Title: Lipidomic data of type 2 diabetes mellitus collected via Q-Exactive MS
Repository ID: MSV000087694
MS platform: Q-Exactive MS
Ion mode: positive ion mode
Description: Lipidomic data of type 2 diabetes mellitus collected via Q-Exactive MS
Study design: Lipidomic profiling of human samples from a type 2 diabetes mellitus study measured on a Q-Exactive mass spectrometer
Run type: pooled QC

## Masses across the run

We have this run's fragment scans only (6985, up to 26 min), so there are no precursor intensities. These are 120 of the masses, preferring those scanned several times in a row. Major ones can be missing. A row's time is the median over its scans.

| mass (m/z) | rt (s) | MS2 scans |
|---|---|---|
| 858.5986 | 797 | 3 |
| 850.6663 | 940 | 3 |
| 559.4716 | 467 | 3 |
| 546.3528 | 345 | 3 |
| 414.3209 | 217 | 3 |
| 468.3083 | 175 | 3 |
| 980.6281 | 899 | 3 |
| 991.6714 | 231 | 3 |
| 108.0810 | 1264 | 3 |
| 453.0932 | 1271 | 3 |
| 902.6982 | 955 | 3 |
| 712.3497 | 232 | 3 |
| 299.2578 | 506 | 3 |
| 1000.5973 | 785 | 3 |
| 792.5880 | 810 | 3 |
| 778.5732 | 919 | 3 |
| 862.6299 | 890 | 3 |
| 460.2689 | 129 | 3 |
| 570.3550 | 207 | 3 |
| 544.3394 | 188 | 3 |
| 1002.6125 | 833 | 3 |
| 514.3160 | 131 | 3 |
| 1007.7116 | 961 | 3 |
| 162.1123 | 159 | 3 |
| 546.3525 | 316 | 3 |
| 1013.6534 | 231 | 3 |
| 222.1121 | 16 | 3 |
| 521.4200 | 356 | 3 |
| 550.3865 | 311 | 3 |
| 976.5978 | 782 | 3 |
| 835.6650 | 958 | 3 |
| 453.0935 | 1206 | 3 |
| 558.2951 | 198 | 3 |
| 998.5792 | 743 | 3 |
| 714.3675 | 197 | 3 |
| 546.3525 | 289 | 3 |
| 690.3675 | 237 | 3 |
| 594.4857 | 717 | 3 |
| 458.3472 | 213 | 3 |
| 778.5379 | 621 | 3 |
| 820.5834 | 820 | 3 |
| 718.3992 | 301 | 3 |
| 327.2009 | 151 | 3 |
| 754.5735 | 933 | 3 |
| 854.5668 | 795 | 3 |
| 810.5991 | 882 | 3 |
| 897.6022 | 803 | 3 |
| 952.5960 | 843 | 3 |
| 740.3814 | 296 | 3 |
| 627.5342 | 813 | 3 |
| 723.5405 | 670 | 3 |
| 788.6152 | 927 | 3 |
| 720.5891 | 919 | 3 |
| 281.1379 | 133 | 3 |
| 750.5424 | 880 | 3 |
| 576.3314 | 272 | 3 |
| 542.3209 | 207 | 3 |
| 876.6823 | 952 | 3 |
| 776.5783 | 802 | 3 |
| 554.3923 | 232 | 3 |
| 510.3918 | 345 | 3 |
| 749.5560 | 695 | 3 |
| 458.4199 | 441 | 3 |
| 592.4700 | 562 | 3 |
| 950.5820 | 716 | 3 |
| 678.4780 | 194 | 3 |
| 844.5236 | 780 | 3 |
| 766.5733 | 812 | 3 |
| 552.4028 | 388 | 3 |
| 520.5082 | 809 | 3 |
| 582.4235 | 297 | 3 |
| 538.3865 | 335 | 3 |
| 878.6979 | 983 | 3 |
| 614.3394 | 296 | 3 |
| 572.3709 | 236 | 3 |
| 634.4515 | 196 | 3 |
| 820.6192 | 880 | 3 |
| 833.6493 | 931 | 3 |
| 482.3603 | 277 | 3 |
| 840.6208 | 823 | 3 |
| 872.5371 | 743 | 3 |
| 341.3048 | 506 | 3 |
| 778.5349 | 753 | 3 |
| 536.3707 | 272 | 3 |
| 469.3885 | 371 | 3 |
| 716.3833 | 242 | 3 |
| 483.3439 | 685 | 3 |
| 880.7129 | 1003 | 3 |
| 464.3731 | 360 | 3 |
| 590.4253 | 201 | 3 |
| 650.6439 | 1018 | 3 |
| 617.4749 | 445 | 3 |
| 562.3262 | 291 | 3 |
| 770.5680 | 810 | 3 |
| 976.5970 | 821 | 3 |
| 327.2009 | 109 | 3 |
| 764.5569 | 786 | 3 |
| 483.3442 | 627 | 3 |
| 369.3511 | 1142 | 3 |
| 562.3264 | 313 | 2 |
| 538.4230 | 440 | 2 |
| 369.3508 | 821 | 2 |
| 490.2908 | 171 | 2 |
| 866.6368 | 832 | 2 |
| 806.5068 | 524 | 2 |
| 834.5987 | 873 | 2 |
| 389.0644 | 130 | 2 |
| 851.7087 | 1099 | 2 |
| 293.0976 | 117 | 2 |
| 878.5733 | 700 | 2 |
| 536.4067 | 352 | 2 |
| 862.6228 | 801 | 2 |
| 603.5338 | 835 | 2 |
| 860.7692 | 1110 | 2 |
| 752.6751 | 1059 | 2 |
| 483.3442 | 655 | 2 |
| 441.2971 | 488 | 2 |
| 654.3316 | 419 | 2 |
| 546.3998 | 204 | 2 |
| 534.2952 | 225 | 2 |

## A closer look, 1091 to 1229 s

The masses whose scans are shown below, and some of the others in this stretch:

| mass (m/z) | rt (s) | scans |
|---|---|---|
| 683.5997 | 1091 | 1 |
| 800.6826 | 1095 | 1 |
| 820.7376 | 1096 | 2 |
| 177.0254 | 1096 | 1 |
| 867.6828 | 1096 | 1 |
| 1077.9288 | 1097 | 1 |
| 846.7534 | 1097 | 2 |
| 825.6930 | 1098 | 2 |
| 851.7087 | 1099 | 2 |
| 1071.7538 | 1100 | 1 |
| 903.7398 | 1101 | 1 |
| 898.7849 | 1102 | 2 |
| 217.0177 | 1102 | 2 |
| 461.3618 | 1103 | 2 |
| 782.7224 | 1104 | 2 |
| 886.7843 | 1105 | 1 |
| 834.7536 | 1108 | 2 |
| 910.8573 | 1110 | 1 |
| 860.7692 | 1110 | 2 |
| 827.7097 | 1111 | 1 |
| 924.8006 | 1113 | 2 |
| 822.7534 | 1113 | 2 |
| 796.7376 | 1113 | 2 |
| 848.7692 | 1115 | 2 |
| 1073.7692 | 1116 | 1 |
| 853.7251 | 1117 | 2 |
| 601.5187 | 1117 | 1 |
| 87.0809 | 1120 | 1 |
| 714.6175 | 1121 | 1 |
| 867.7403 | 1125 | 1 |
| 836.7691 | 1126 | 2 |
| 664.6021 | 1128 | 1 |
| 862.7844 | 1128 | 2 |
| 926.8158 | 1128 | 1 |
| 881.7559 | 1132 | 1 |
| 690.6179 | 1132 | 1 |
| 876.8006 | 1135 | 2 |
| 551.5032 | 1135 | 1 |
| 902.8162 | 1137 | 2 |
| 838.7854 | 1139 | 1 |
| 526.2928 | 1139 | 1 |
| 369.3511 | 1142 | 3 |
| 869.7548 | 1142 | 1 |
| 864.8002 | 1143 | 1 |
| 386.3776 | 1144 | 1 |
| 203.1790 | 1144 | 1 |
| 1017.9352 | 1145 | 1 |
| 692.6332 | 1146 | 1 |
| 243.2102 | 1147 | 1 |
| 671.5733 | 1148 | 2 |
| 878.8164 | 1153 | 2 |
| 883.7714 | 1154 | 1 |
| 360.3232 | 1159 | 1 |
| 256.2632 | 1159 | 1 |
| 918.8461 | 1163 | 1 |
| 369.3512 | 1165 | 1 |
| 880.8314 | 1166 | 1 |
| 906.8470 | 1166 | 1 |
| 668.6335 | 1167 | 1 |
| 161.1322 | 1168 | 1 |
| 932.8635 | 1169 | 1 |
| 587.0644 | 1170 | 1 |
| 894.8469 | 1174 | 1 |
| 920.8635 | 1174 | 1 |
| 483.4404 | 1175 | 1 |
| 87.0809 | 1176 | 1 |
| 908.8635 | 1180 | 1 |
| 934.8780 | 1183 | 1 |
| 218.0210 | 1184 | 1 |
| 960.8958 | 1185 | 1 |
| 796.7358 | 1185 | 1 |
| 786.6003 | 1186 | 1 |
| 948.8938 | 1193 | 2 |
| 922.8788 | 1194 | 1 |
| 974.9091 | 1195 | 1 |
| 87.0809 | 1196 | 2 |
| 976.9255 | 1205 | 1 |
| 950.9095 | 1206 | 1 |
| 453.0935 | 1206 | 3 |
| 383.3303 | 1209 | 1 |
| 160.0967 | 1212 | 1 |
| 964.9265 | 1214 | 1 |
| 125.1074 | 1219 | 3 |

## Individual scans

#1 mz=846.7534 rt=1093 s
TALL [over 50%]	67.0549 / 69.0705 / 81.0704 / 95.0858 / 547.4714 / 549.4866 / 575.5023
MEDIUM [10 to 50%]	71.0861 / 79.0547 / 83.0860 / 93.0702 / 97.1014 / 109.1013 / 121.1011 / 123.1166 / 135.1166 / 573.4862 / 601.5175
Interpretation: Level 3: TG 50:3 | C53H96O6 | [M+NH4]+.
Peaks: 67.0549: C5H7+ | 69.0705: C5H9+ | 71.0861: C5H11+ | 79.0547: C6H7+ | 81.0704: C6H9+ | 83.0860: C6H11+ | 93.0702: C7H9+ | 95.0858: C7H11+ | 97.1014: C7H13+ | 109.1013: C8H13+ | 121.1011: C9H13+ | 123.1166: C9H15+ | 135.1166: C10H15+ | 547.4714: C35H63O4+

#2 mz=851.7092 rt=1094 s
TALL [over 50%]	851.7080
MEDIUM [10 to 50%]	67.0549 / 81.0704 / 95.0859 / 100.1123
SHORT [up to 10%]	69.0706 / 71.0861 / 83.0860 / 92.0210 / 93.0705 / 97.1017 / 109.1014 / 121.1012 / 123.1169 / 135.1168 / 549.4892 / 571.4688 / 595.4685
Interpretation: Appears at about the same time as scan 1, and together they fit one molecule, C53H96O6, as [M+NH4]+ there and [M+Na]+ here. So this ion is probably C53H96NaO6+.
Peaks: 67.0549: C5H7+ | 69.0706: C5H9+ | 71.0861: C5H11+ | 81.0704: C6H9+ | 83.0860: C6H11+ | 93.0705: C7H9+ | 95.0859: C7H11+ | 97.1017: C7H13+ | 109.1014: C8H13+ | 121.1012: C9H13+ | 123.1169: C9H15+ | 135.1168: C10H15+ | 549.4892: C35H65O4+ | 851.7080: precursor

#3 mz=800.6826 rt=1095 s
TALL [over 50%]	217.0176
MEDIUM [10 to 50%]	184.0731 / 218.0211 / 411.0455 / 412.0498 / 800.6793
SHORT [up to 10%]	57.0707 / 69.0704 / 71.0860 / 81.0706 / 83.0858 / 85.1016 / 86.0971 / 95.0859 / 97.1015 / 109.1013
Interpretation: By mass alone: 95.0859 C7H11+, 81.0706 C6H9+, 71.0860 C5H11+.

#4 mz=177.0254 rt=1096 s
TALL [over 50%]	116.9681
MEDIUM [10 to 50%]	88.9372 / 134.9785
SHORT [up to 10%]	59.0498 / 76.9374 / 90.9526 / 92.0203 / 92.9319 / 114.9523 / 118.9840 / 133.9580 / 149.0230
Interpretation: Likely inorganic or metal-containing ion. (p = 0.80)

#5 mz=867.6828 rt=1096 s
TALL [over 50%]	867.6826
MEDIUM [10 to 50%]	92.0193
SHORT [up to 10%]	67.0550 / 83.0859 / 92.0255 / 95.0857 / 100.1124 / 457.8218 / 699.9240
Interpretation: Appears at about the same time as scan 1, and together they fit one molecule, C53H96O6, as [M+NH4]+ there and [M+K]+ here. Going by this scan only: Best ion formula, uncertain: C51H96O8P+. A better scan would help confirm this.

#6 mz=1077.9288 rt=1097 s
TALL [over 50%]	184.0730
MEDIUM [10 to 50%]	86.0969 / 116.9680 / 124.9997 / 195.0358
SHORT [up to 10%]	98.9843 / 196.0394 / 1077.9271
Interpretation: Best ion formula, uncertain: C65H126N2O7P+. (p = 0.58).
Peaks: 86.0969: C5H12N+ | 124.9997: C2H6O4P+ | 184.0730: C5H15NO4P+ | 1077.9271: precursor

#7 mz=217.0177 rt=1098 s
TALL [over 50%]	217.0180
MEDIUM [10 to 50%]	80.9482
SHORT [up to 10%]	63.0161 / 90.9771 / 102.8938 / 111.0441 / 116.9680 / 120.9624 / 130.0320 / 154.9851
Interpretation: Likely inorganic or metal-containing ion. (p = 0.80)

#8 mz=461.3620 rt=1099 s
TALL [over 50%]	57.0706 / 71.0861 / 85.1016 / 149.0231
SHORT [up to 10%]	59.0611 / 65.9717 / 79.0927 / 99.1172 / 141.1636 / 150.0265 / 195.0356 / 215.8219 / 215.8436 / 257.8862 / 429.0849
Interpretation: [M+H]+ of C29H48O4; a weak lead is CC(C)CCCCCCCCOC(=O)c1ccccc1C(=O)OCCCCCCCC(C)C or something close to it. (p = 0.51).
Peaks: 57.0706: C4H9+ | 71.0861: C5H11+ | 85.1016: C6H13+ | 99.1172: C7H15+ | 149.0231: C8H5O3+
Candidates for C29H48O4 [M+H]+, with the chance of each: CC(C)CCCCCCCCOC(=O)c1ccccc1C(=O)OCCCCCCCC(C)C (16%) | 1-O-decyl 2-O-undecyl benzene-1,2-dicarboxylate, CCCCCCCCCCCOC(=O)c1ccccc1C(=O)OCCCCCCCCCC (8%) | CC(C)CCCCCCCCCCOC(=O)c1ccccc1C(=O)OCCCCCC(C)C (5%) | 1-O-decyl 2-O-(9-methyldecyl) benzene-1,2-dicarboxylate, CCCCCCCCCCOC(=O)c1ccccc1C(=O)OCCCCCCCCC(C)C (4%) | 2-O-(8-methylnonyl) 1-O-undecyl benzene-1,2-dicarboxylate, CCCCCCCCCCCOC(=O)c1ccccc1C(=O)OCCCCCCCC(C)C (3%) | other (64%)

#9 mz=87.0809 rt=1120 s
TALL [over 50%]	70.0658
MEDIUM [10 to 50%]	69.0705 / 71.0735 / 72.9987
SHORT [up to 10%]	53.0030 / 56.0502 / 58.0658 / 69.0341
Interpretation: Precursor loses H2O to 69.0705. By mass alone: 69.0705 C5H9+.

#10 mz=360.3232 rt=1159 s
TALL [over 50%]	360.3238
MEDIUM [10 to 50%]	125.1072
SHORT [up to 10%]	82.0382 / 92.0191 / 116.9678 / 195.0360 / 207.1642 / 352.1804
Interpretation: Ion formula C22H43NNaO+; adduct and structure open. This ion alone may not settle the call.

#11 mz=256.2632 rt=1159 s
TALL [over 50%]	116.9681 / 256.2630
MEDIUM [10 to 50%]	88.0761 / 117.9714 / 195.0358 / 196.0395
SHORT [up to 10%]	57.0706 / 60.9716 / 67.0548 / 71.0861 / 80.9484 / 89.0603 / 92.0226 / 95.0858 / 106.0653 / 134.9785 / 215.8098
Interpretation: Best ion formula, uncertain: C16H34NO+. The call may need more than this one scan. Much of the strong signal is not assigned to this ion.

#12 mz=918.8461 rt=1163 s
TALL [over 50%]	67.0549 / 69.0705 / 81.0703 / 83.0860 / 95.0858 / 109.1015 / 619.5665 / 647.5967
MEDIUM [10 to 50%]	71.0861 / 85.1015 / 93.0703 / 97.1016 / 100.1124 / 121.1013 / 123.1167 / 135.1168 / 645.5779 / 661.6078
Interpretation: Ion formula C58H112NO6+; adduct and structure open. (p = 1.00).
Peaks: 67.0549: C5H7+ | 69.0705: C5H9+ | 71.0861: C5H11+ | 81.0703: C6H9+ | 83.0860: C6H11+ | 85.1015: C6H13+ | 93.0703: C7H9+ | 95.0858: C7H11+ | 97.1016: C7H13+ | 109.1015: C8H13+ | 121.1013: C9H13+ | 123.1167: C9H15+ | 135.1168: C10H15+ | 619.5665: C40H75O4+ | 647.5967: C42H79O4+

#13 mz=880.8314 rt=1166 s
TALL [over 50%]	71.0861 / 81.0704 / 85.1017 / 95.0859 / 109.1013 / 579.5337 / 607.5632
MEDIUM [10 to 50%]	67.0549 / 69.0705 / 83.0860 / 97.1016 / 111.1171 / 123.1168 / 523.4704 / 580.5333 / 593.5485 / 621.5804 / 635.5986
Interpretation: triacylglycerol; TG 52:0; C55H106O6; [M+NH4]+. Sum composition; the individual chains are not resolved.
Peaks: 67.0549: C5H7+ | 69.0705: C5H9+ | 71.0861: C5H11+ | 81.0704: C6H9+ | 83.0860: C6H11+ | 85.1017: C6H13+ | 95.0859: C7H11+ | 97.1016: C7H13+ | 109.1013: C8H13+ | 111.1171: C8H15+ | 123.1168: C9H15+ | 635.5986: C41H79O4+

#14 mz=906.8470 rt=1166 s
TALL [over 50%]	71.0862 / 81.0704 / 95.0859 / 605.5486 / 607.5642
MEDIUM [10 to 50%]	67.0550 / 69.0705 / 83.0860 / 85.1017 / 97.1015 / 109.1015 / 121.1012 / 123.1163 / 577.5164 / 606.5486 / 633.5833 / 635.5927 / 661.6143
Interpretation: triacylglycerol; TG 54:1; C57H108O6; [M+NH4]+.
Peaks: 67.0550: C5H7+ | 69.0705: C5H9+ | 71.0862: C5H11+ | 81.0704: C6H9+ | 83.0860: C6H11+ | 85.1017: C6H13+ | 95.0859: C7H11+ | 97.1015: C7H13+ | 109.1015: C8H13+ | 121.1012: C9H13+ | 123.1163: C9H15+ | 606.5486: C38H72NO4+ | 633.5833: C41H77O4+ | 661.6143: C43H81O4+

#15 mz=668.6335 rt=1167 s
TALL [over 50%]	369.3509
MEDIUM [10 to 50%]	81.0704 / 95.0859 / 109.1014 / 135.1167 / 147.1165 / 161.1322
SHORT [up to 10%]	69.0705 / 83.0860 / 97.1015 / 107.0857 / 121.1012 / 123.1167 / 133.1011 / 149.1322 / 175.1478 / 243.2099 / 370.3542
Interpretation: CE 18:1, C45H78O2, [M+NH4]+; cholesteryl ester by its class-specific fragments. Double-bond position and branching are not determined.
Peaks: 69.0705: C5H9+ | 81.0704: C6H9+ | 83.0860: C6H11+ | 95.0859: C7H11+ | 97.1015: C7H13+ | 107.0857: C8H11+ | 109.1014: C8H13+ | 121.1012: C9H13+ | 123.1167: C9H15+ | 133.1011: C10H13+ | 135.1167: C10H15+ | 147.1165: C11H15+ | 149.1322: C11H17+ | 161.1322: C12H17+ | 175.1478: C13H19+

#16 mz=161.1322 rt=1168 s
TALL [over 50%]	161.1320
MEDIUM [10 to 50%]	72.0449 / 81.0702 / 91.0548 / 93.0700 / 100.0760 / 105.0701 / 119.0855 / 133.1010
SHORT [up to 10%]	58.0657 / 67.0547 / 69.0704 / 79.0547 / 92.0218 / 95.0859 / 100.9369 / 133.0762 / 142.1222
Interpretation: Ion formula C12H17+; adduct and structure open. (p = 0.99).
Peaks: 67.0547: C5H7+ (C7H10 lost) | 69.0704: C5H9+ (C7H8 lost) | 79.0547: C6H7+ (C6H10 lost) | 81.0702: C6H9+ (C6H8 lost) | 91.0548: C7H7+ (C5H10 lost) | 93.0700: C7H9+ (C5H8 lost) | 95.0859: C7H11+ (C5H6 lost) | 105.0701: C8H9+ (C4H8 lost) | 119.0855: C9H11+ (C3H6 lost) | 133.1010: C10H13+ (C2H4 lost) | 161.1320: precursor

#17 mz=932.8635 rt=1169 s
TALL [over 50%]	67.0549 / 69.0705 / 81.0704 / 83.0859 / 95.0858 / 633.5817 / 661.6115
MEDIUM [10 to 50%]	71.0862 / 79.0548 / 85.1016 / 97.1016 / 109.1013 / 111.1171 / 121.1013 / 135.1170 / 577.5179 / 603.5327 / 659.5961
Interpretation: Lipid: TG 56:2 (C59H110O6, [M+NH4]+).
Peaks: 67.0549: C5H7+ | 69.0705: C5H9+ | 71.0862: C5H11+ | 79.0548: C6H7+ | 81.0704: C6H9+ | 83.0859: C6H11+ | 85.1016: C6H13+ | 95.0858: C7H11+ | 97.1016: C7H13+ | 109.1013: C8H13+ | 111.1171: C8H15+ | 121.1013: C9H13+ | 135.1170: C10H15+ | 633.5817: C41H77O4+

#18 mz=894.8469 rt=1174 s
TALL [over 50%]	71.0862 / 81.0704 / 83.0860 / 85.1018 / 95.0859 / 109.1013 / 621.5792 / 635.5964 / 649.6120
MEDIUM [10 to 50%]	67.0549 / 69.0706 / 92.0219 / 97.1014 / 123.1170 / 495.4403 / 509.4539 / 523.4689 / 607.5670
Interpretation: [M+NH4]+ of TG 53:0, C56H108O6 (rule-based lipid annotation).
Peaks: 67.0549: C5H7+ | 69.0706: C5H9+ | 71.0862: C5H11+ | 81.0704: C6H9+ | 83.0860: C6H11+ | 85.1018: C6H13+ | 95.0859: C7H11+ | 97.1014: C7H13+ | 109.1013: C8H13+ | 123.1170: C9H15+ | 495.4403: C31H59O4+ | 607.5670: C39H75O4+

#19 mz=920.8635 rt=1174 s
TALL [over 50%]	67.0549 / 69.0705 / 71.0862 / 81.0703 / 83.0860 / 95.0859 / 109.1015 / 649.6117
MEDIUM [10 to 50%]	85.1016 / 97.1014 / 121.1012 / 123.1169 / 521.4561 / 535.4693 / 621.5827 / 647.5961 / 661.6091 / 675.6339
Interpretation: triacylglycerol; TG 55:1; C58H110O6; [M+NH4]+. Sum composition; the individual chains are not resolved.
Peaks: 67.0549: C5H7+ | 69.0705: C5H9+ | 71.0862: C5H11+ | 81.0703: C6H9+ | 83.0860: C6H11+ | 85.1016: C6H13+ | 95.0859: C7H11+ | 97.1014: C7H13+ | 109.1015: C8H13+ | 121.1012: C9H13+ | 123.1169: C9H15+ | 521.4561: C33H61O4+ | 621.5827: C40H77O4+

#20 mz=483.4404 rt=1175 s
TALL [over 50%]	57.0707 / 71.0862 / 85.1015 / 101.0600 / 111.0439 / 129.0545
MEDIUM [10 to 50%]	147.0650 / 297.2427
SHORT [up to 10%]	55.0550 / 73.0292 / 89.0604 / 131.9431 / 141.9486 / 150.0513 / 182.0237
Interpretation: Likely formula C30H58O4 ([M+H]+, ion C30H59O4+). (p = 0.97). Likely class: Fatty Acyls.
Peaks: 55.0550: C4H7+ | 57.0707: C4H9+ | 71.0862: C5H11+ | 73.0292: C3H5O2+ | 85.1015: C6H13+ | 101.0600: C5H9O2+ | 111.0439: C6H7O2+ | 129.0545: C6H9O3+ | 147.0650: C6H11O4+ | 297.2427: C18H33O3+
Candidates for C30H58O4 [M+H]+, with the chance of each: bis(10-methylundecyl) hexanedioate, CC(C)CCCCCCCCCOC(=O)CCCCC(=O)OCCCCCCCCCC(C)C (24%) | didodecyl hexanedioate, CCCCCCCCCCCCOC(=O)CCCCC(=O)OCCCCCCCCCCCC (9%) | bis(2-ethyldecyl) hexanedioate, CCCCCCCCC(CC)COC(=O)CCCCC(=O)OCC(CC)CCCCCCCC (5%) | bis(2-butyloctyl) hexanedioate, CCCCCCC(CCCC)COC(=O)CCCCC(=O)OCC(CCCC)CCCCCC (4%) | other (58%)

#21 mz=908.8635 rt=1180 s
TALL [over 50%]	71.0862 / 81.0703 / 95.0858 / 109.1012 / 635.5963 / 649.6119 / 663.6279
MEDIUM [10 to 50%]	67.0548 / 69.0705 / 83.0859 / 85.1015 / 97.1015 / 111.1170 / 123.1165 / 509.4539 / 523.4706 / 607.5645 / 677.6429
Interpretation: triacylglycerol; TG 54:0; C57H110O6; [M+NH4]+.
Peaks: 67.0548: C5H7+ | 69.0705: C5H9+ | 71.0862: C5H11+ | 81.0703: C6H9+ | 83.0859: C6H11+ | 85.1015: C6H13+ | 95.0858: C7H11+ | 97.1015: C7H13+ | 109.1012: C8H13+ | 111.1170: C8H15+ | 123.1165: C9H15+ | 663.6279: C43H83O4+

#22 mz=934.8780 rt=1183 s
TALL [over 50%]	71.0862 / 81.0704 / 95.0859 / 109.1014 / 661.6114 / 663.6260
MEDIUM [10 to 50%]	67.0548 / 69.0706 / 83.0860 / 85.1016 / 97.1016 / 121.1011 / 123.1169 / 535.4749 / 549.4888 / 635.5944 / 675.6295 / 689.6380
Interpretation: Lipid: TG 56:1 (C59H112O6, [M+NH4]+).
Peaks: 67.0548: C5H7+ | 69.0706: C5H9+ | 71.0862: C5H11+ | 81.0704: C6H9+ | 83.0860: C6H11+ | 85.1016: C6H13+ | 95.0859: C7H11+ | 97.1016: C7H13+ | 109.1014: C8H13+ | 121.1011: C9H13+ | 123.1169: C9H15+ | 535.4749: C34H63O4+ | 549.4888: C35H65O4+ | 675.6295: C44H83O4+

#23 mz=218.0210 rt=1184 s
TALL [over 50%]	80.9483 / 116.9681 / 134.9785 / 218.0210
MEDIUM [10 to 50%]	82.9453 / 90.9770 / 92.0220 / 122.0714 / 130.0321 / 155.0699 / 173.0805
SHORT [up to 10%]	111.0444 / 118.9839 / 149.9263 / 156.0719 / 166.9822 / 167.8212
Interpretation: Likely inorganic or metal-containing ion. (p = 0.80)

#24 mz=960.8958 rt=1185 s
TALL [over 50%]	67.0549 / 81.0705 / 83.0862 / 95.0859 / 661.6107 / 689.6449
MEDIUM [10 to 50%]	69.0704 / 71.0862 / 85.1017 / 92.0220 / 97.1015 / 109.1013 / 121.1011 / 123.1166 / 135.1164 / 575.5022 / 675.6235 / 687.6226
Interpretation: triacylglycerol; TG 58:2; C61H114O6; [M+NH4]+.
Peaks: 67.0549: C5H7+ | 69.0704: C5H9+ | 71.0862: C5H11+ | 81.0705: C6H9+ | 83.0862: C6H11+ | 85.1017: C6H13+ | 95.0859: C7H11+ | 97.1015: C7H13+ | 109.1013: C8H13+ | 121.1011: C9H13+ | 123.1166: C9H15+ | 135.1164: C10H15+ | 689.6449: C45H85O4+

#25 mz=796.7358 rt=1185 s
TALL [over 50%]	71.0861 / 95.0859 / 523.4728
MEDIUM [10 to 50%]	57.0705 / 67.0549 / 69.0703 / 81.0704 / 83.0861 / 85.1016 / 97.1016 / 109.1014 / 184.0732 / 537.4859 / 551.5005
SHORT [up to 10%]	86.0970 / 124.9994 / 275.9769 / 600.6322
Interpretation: triacylglycerol; TG 46:0; C49H94O6; [M+NH4]+.
Peaks: 57.0705: C4H9+ | 67.0549: C5H7+ | 69.0703: C5H9+ | 71.0861: C5H11+ | 81.0704: C6H9+ | 83.0861: C6H11+ | 85.1016: C6H13+ | 95.0859: C7H11+ | 97.1016: C7H13+ | 109.1014: C8H13+ | 523.4728: C33H63O4+

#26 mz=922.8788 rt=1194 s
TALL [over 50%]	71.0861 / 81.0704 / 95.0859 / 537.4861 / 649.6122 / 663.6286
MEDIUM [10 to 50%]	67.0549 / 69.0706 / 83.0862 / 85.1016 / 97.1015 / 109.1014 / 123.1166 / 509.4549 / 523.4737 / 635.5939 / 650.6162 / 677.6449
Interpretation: [M+NH4]+ of TG 55:0, C58H112O6 (rule-based lipid annotation). Only the total of carbons and double bonds is known.
Peaks: 67.0549: C5H7+ | 69.0706: C5H9+ | 71.0861: C5H11+ | 81.0704: C6H9+ | 83.0862: C6H11+ | 85.1016: C6H13+ | 95.0859: C7H11+ | 97.1015: C7H13+ | 109.1014: C8H13+ | 123.1166: C9H15+ | 523.4737: C33H63O4+ | 649.6122: C42H81O4+ | 663.6286: C43H83O4+ | 677.6449: C44H85O4+

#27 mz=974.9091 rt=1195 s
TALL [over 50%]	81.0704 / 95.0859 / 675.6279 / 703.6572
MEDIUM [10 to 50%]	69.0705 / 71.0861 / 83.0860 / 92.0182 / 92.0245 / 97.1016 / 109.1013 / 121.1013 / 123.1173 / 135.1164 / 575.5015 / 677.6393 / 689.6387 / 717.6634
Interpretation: Level 3: TG 59:2 | C62H116O6 | [M+NH4]+.
Peaks: 69.0705: C5H9+ | 71.0861: C5H11+ | 81.0704: C6H9+ | 83.0860: C6H11+ | 95.0859: C7H11+ | 97.1016: C7H13+ | 109.1013: C8H13+ | 121.1013: C9H13+ | 123.1173: C9H15+ | 135.1164: C10H15+ | 675.6279: C44H83O4+ | 717.6634: C46H87NO4+•

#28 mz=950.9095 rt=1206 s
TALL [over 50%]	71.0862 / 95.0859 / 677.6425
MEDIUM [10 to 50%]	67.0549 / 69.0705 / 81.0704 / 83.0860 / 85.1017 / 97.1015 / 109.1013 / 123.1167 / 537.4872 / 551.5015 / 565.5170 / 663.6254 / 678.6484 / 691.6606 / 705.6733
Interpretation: Level 3: TG 57:0 | C60H116O6 | [M+NH4]+.
Peaks: 67.0549: C5H7+ | 69.0705: C5H9+ | 71.0862: C5H11+ | 81.0704: C6H9+ | 83.0860: C6H11+ | 85.1017: C6H13+ | 95.0859: C7H11+ | 97.1015: C7H13+ | 109.1013: C8H13+ | 123.1167: C9H15+ | 537.4872: C34H65O4+ | 691.6606: C45H87O4+

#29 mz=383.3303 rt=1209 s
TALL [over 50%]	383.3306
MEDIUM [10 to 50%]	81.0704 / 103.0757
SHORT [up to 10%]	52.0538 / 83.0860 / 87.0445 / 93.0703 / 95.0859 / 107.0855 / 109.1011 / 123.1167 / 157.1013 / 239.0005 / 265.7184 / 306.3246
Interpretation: Ion formula C27H43O+; adduct and structure open. (p = 0.93). Likely class: Steroids and steroid derivatives.
Peaks: 81.0704: C6H9+ | 83.0860: C6H11+ | 93.0703: C7H9+ | 95.0859: C7H11+ | 107.0855: C8H11+ | 109.1011: C8H13+ | 123.1167: C9H15+ | 157.1013: C12H13+ | 383.3306: precursor
Candidates for C27H42O [M+H]+, with the chance of each: 3,5-cholestadien-7-one, CC(C)CCCC(C)C1CCC2C3C(=O)C=C4C=CCCC4(C)C3CCC12C (36%) | CC(C)CCCC(C)C1CCC2C3=CC=C4CC(=O)CCC4(C)C3CCC21C (9%) | CC(C)CCCC(C)C1CCC2C3=CC(=O)C45CC4CCC5(C)C3CCC21C (8%) | CC(C)CCCC(C)C1CCC2C3=CC(=O)C4CC=CCC4(C)C3CCC21C (3%) | CC(C)CCCC(C)C1CCC2C3C(C=O)=C4C=CCCC4(C)C3CCC12C (3%) | other (41%)

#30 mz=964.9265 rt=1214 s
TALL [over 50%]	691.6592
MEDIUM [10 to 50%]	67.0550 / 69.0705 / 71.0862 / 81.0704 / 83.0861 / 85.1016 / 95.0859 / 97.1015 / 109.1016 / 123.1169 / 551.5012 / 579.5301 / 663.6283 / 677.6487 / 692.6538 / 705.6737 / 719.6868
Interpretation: triacylglycerol; TG 58:0; C61H118O6; [M+NH4]+.
Peaks: 67.0550: C5H7+ | 69.0705: C5H9+ | 71.0862: C5H11+ | 81.0704: C6H9+ | 83.0861: C6H11+ | 85.1016: C6H13+ | 95.0859: C7H11+ | 97.1015: C7H13+ | 109.1016: C8H13+ | 123.1169: C9H15+ | 663.6283: C43H83O4+ | 691.6592: C45H87O4+

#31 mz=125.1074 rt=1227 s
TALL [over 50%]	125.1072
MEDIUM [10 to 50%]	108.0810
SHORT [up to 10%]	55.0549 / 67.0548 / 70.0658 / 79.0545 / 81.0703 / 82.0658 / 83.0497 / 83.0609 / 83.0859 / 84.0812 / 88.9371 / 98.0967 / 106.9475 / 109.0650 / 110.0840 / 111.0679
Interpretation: Ion formula C7H13N2+; adduct and structure open. (p = 0.97).
Peaks: 55.0549: C4H7+ (C3H6N2 lost) | 67.0548: C5H7+ (C2H6N2 lost) | 70.0658: C4H8N+ (C3H5N lost) | 79.0545: C6H7+ (CH6N2 lost) | 81.0703: C6H9+ (CH4N2 lost) | 82.0658: C5H8N+ (C2H5N lost) | 83.0609: C4H7N2+ (C3H6 lost) | 83.0859: C6H11+ (CH2N2 lost) | 84.0812: C5H10N+ (C2H3N lost) | 98.0967: C6H12N+ (HCN lost) | 108.0810: C7H10N+ (NH3 lost) | 125.1072: precursor

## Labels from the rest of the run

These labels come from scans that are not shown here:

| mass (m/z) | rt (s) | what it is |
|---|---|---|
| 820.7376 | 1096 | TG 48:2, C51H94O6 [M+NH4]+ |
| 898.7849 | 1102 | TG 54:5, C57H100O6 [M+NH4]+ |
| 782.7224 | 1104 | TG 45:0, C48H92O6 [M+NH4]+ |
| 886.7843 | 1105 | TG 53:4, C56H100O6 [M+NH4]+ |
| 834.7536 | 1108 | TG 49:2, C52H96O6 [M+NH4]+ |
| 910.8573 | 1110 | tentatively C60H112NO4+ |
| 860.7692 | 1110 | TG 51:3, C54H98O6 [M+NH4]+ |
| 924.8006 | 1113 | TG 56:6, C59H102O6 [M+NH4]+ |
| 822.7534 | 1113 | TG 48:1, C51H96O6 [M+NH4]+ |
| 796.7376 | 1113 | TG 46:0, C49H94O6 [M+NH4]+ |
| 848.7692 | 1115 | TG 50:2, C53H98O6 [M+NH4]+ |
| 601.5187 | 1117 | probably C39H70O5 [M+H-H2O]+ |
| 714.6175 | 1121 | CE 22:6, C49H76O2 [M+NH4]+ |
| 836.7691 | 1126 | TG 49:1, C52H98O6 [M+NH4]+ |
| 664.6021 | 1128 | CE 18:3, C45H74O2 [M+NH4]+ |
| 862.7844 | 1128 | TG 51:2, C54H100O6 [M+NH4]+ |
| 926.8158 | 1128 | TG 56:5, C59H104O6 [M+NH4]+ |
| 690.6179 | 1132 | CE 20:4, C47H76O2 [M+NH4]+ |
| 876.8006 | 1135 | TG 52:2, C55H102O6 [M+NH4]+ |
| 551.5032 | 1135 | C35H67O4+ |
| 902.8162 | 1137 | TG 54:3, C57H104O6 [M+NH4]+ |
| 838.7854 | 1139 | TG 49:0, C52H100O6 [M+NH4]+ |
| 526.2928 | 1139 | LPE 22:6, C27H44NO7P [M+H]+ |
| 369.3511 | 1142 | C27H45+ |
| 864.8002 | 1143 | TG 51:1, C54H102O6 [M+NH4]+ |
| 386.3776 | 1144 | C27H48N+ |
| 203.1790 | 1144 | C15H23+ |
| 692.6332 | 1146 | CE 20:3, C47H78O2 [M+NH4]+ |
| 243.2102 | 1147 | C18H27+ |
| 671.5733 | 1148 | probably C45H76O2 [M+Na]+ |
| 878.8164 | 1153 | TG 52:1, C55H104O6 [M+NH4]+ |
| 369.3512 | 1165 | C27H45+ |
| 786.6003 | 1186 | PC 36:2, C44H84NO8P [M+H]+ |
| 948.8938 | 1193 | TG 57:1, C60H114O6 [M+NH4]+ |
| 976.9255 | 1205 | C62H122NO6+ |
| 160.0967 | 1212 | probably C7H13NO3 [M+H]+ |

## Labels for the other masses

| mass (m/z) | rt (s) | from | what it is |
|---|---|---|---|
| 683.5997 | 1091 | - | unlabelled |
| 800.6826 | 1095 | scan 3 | unlabelled |
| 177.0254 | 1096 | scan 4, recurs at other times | probably an inorganic or metal-containing ion (perhaps background, or a peak's tail) |
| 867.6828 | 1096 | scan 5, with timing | tentatively C51H96O8P+, though it may just be [M+K]+ of the molecule that gives 846.7534 (TG 50:3) |
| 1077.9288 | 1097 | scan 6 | tentatively C65H126N2O7P+ |
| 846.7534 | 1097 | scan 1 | TG 50:3, C53H96O6 [M+NH4]+ |
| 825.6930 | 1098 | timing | probably [M+Na]+ of the molecule that gives 820.7376 (TG 48:2) |
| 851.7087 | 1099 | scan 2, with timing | probably [M+Na]+ of the molecule that gives 846.7534 (TG 50:3) |
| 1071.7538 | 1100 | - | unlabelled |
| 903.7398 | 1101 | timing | probably [M+Na]+ of the molecule that gives 898.7849 (TG 54:5) |
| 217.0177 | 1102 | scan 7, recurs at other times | probably an inorganic or metal-containing ion (perhaps background, or a peak's tail) |
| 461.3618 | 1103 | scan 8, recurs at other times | tentatively CC(C)CCCCCCCCOC(=O)c1ccccc1C(=O)OCCCCCCCC(C)C or an isomer, C29H48O4 [M+H]+, usually a lab contaminant (perhaps background, or a peak's tail) |
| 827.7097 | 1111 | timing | probably [M+Na]+ of the molecule that gives 822.7534 (TG 48:1) |
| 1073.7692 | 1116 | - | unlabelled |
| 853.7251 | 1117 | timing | probably [M+Na]+ of the molecule that gives 848.7692 (TG 50:2) |
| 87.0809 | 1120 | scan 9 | unlabelled |
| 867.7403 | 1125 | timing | probably [M+Na]+ of the molecule that gives 862.7844 (TG 51:2) |
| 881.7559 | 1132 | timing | probably [M+Na]+ of the molecule that gives 876.8006 (TG 52:2) |
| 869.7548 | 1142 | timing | probably [M+Na]+ of the molecule that gives 864.8002 (TG 51:1) |
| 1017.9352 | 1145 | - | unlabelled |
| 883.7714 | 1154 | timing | probably [M+Na]+ of the molecule that gives 878.8164 (TG 52:1) |
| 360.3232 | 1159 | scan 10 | probably C22H43NNaO+ |
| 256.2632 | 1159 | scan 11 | tentatively C16H34NO+ (the spectrum may be mixed) |
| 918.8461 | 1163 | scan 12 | C58H112NO6+ |
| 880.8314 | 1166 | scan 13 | TG 52:0, C55H106O6 [M+NH4]+ |
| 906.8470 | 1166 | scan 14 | TG 54:1, C57H108O6 [M+NH4]+ |
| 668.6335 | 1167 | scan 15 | CE 18:1, C45H78O2 [M+NH4]+ |
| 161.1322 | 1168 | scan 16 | C12H17+ |
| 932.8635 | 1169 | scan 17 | TG 56:2, C59H110O6 [M+NH4]+ |
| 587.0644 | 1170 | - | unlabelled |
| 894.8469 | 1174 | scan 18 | TG 53:0, C56H108O6 [M+NH4]+ |
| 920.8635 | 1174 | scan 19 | TG 55:1, C58H110O6 [M+NH4]+ |
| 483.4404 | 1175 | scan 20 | probably C30H58O4 [M+H]+ |
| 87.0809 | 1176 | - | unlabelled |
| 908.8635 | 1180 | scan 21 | TG 54:0, C57H110O6 [M+NH4]+ |
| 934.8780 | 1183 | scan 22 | TG 56:1, C59H112O6 [M+NH4]+ |
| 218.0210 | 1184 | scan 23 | probably an inorganic or metal-containing ion |
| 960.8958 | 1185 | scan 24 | TG 58:2, C61H114O6 [M+NH4]+ |
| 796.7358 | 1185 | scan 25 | TG 46:0, C49H94O6 [M+NH4]+ |
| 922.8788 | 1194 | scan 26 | TG 55:0, C58H112O6 [M+NH4]+ |
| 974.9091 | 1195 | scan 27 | TG 59:2, C62H116O6 [M+NH4]+ |
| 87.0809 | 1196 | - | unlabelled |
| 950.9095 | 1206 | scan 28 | TG 57:0, C60H116O6 [M+NH4]+ |
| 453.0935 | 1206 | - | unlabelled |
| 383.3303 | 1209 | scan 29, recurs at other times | C27H43O+ (perhaps background, or a peak's tail) |
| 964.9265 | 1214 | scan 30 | TG 58:0, C61H118O6 [M+NH4]+ |
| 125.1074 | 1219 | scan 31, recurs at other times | C7H13N2+ (perhaps background, or a peak's tail) |

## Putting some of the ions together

- At 1096 s, 2 masses probably come from one molecule, TG 48:2 (C51H94O6): 820.7376 [M+NH4]+ and 825.6930 [M+Na]+.
- At 1097 s, 2 masses probably come from one molecule, TG 50:3 (C53H96O6): 846.7534 [M+NH4]+ and 851.7087 [M+Na]+.
- At 1102 s, 2 masses probably come from one molecule, TG 54:5 (C57H100O6): 898.7849 [M+NH4]+ and 903.7398 [M+Na]+.
- At 1113 s, 2 masses probably come from one molecule, TG 48:1 (C51H96O6): 822.7534 [M+NH4]+ and 827.7097 [M+Na]+.
- At 1115 s, 2 masses probably come from one molecule, TG 50:2 (C53H98O6): 848.7692 [M+NH4]+ and 853.7251 [M+Na]+.
- At 1128 s, 2 masses probably come from one molecule, TG 51:2 (C54H100O6): 862.7844 [M+NH4]+ and 867.7403 [M+Na]+.
- At 1135 s, 2 masses probably come from one molecule, TG 52:2 (C55H102O6): 876.8006 [M+NH4]+ and 881.7559 [M+Na]+.
- At 1143 s, 2 masses probably come from one molecule, TG 51:1 (C54H102O6): 864.8002 [M+NH4]+ and 869.7548 [M+Na]+.
- At 1153 s, 2 masses probably come from one molecule, TG 52:1 (C55H104O6): 878.8164 [M+NH4]+ and 883.7714 [M+Na]+.